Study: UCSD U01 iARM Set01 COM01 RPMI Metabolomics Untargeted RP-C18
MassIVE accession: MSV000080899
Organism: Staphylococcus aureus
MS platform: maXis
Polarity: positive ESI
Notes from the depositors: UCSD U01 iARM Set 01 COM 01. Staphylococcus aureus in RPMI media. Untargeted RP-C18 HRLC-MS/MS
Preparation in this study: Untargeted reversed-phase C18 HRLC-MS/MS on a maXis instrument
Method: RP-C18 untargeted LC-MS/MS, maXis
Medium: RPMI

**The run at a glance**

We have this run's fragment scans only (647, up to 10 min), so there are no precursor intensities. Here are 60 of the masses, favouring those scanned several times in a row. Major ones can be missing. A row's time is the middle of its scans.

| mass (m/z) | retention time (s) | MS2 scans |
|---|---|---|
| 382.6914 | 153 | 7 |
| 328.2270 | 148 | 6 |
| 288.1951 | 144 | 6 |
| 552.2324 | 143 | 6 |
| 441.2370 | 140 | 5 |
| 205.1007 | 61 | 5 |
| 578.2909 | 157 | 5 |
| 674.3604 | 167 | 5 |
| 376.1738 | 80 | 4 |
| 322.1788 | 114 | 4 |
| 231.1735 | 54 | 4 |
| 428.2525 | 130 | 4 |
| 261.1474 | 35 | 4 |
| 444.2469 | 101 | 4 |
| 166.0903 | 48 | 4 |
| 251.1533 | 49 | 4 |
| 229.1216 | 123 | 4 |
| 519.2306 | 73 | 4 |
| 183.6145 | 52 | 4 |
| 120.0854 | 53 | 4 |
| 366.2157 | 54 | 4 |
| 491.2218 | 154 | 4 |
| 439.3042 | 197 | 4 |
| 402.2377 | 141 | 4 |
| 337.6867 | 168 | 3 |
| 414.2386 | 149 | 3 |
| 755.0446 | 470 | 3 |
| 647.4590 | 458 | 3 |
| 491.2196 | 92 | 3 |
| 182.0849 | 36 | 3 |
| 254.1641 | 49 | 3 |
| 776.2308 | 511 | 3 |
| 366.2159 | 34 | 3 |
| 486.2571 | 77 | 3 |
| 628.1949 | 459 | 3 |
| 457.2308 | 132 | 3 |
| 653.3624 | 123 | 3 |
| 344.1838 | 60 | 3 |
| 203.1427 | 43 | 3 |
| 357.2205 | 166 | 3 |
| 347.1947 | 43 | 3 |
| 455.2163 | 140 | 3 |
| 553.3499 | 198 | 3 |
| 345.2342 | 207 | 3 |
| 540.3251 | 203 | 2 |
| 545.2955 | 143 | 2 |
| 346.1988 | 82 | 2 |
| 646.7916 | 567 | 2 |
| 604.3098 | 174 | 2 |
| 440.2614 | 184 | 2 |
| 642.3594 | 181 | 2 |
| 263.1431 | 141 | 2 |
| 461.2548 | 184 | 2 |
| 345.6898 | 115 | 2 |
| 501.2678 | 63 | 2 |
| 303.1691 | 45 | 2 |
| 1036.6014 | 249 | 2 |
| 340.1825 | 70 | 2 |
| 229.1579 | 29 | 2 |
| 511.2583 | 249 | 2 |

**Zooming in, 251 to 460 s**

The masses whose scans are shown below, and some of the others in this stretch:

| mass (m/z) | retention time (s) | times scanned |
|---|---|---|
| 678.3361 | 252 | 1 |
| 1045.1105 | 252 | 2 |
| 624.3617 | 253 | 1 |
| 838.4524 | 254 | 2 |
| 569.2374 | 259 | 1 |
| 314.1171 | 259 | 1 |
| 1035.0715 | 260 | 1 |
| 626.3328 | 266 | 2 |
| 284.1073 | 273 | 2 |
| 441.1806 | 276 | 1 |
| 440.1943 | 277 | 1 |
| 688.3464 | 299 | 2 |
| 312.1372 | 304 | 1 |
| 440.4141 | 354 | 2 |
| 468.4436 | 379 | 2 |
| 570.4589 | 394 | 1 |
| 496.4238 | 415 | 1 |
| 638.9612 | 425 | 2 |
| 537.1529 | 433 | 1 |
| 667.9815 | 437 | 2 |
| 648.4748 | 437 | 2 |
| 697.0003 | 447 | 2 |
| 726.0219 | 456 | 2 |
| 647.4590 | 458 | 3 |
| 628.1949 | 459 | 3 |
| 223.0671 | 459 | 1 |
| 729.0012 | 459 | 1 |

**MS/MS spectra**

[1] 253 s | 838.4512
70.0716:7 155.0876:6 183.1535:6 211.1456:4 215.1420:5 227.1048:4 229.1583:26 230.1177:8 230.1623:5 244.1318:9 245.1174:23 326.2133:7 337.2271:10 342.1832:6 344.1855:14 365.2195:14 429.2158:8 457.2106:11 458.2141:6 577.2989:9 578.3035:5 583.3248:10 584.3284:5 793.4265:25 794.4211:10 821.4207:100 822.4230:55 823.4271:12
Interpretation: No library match. No formula scored well. Losses from the precursor: NH3 to 821.4207, CH3NO to 793.4265.

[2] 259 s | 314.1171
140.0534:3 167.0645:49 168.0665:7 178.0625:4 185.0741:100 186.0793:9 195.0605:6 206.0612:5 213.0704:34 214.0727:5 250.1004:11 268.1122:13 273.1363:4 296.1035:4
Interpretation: Ion formula probably C16H16N3O4+. A better scan would help confirm this. Some main peaks are unassigned, so the spectrum may be mixed.

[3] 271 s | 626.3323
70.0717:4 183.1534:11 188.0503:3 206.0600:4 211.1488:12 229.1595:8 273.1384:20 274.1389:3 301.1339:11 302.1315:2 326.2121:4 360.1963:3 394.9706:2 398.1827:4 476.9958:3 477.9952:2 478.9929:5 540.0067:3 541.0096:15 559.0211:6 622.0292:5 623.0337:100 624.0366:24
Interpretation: Likely formula C31H43N7O7 ([M+H]+, ion C31H44N7O7+). Some main peaks are unassigned, so the spectrum may be mixed.

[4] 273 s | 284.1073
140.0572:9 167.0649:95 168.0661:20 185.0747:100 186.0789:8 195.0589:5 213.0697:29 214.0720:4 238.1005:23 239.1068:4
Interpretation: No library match. Candidate ion formulas, none certain: C12H18N3O3S+ 0.85. If right, neutral C12H17N3O3S, [M+H]+. Under C12H18N3O3S+: assigned ions: 238.1005 C11H16N3OS+, 213.0697 C9H13N2O2S+, 195.0589 C9H11N2OS+, 185.0747 C8H13N2OS+, 167.0649 C8H11N2S+. Losses from the precursor: CH2O2 to 238.1005.

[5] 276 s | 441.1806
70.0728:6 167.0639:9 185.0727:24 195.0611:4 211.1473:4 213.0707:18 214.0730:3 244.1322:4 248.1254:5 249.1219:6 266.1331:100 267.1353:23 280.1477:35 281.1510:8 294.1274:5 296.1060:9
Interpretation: Ion formula C22H25N4O6+; adduct and structure open. A better scan would help confirm this.

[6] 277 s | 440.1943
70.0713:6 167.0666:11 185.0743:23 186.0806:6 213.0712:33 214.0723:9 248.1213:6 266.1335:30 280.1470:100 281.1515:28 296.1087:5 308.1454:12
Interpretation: Likely formula C22H25N5O5 ([M+H]+, ion C22H26N5O5+). A better scan would help confirm this.
Chance of each structure for C22H25N5O5 [M+H]+:
- CC(C)CC(NC(=O)c1cc2c(cn1)[nH]c1ccccc12)C(=O)NC(CC(N)=O)C(=O)O (in silico), p=0.13
- not listed, p=0.87
Fragment ions:
- 167.0666 = C4H11N2O5+
- 213.0712 = C17H9+
- 280.1470 = C17H18N3O+

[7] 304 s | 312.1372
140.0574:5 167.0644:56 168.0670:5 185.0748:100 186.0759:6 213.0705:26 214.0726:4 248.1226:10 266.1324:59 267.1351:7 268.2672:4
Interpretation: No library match. Candidate ion formulas, none certain: C14H22N3O3S+ 0.52. If right, neutral C14H21N3O3S, [M+H]+. Under C14H22N3O3S+: assigned ions: 266.1324 C13H20N3OS+, 248.1226 C13H18N3S+, 213.0705 C9H13N2O2S+, 185.0748 C8H13N2OS+, 167.0644 C8H11N2S+. Losses from the precursor: CH2O2 to 266.1324.

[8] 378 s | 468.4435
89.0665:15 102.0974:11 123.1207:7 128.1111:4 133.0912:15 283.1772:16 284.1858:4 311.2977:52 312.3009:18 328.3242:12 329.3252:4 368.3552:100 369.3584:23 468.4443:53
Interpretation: Tentatively CCCCCCCCCCCCCCCCCC(=O)OCCN1C(C)(C)CC(O)CC1(C)C or a related isomer (C29H57NO3, [M+H]+). Likely class: Fatty Acyls.
Fragment ions:
- 311.2977 = C20H39O2+
- 328.3242 = C20H42NO2+
- 368.3552 = C23H46NO2+
- 468.4443 = C29H58NO3+ precursor

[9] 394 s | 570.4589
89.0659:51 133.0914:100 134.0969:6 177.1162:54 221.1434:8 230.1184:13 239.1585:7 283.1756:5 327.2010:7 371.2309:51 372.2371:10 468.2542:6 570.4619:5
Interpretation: Ion formula C29H64NO9+; adduct and structure open. A better scan would help confirm this. Some main peaks are unassigned, so the spectrum may be mixed.

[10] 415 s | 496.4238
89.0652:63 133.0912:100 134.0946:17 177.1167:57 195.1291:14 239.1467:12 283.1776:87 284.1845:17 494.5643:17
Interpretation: Ion formula C26H58NO7+; adduct and structure open. A better scan would help confirm this.

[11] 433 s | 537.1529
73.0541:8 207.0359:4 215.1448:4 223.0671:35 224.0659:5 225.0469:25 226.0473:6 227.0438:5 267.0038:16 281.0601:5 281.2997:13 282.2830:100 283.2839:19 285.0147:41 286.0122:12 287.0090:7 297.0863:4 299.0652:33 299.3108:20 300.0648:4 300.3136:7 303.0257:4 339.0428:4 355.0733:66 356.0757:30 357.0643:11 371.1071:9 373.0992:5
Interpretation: Reads as siloxane background ion. A better scan would help confirm this.

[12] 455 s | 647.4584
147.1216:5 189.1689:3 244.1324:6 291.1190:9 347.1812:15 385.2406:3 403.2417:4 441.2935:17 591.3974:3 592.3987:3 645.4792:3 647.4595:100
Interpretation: [M+H]+ of C42H63O3P; best candidate, uncertain: Irgafos 168, CC(C)(C)c1ccc(OP(Oc2ccc(C(C)(C)C)cc2C(C)(C)C)Oc2ccc(C(C)(C)C)cc2C(C)(C)C)c(C(C)(C)C)c1. Likely class: Benzene and substituted derivatives.
Chance of each structure for C42H63O3P [M+H]+:
- Irgafos 168, CC(C)(C)c1ccc(OP(Oc2ccc(C(C)(C)C)cc2C(C)(C)C)Oc2ccc(C(C)(C)C)cc2C(C)(C)C)c(C(C)(C)C)c1, p=0.59
- tris(3,5-ditert-butylphenyl) phosphite, CC(C)(C)c1cc(OP(Oc2cc(C(C)(C)C)cc(C(C)(C)C)c2)Oc2cc(C(C)(C)C)cc(C(C)(C)C)c2)cc(C(C)(C)C)c1, p=0.04
- not listed, p=0.37
Fragment ions:
- 291.1190 = C23H15+
- 403.2417 = C24H36O3P+
- 591.3974 = C38H56O3P+
- 647.4595 = C42H64O3P+ precursor

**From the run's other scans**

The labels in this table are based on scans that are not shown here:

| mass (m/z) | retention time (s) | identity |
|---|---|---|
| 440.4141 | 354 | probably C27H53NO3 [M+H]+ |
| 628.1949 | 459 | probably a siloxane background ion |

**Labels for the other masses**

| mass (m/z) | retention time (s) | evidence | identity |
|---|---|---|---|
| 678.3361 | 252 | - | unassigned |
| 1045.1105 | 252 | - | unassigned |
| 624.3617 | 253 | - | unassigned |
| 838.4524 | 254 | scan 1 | unassigned |
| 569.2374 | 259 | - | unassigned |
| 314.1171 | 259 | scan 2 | tentatively C16H16N3O4+ (the spectrum may be mixed) |
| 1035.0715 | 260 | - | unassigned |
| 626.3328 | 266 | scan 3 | probably C31H43N7O7 [M+H]+ (the spectrum may be mixed) |
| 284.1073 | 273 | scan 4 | unassigned |
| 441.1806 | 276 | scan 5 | probably C22H25N4O6+ |
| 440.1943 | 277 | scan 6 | probably C22H25N5O5 [M+H]+ |
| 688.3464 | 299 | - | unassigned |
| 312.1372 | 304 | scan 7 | unassigned |
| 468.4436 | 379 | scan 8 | tentatively CCCCCCCCCCCCCCCCCC(=O)OCCN1C(C)(C)CC(O)CC1(C)C or an isomer, C29H57NO3 [M+H]+, usually a lab contaminant |
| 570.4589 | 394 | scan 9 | probably C29H64NO9+ (the spectrum may be mixed) |
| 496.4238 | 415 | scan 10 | probably C26H58NO7+ |
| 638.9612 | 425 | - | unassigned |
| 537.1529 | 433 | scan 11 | probably a siloxane background ion |
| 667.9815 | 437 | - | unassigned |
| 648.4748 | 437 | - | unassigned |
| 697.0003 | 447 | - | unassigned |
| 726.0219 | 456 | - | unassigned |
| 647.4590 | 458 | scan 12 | tentatively Irgafos 168, C42H63O3P [M+H]+, usually a lab contaminant |
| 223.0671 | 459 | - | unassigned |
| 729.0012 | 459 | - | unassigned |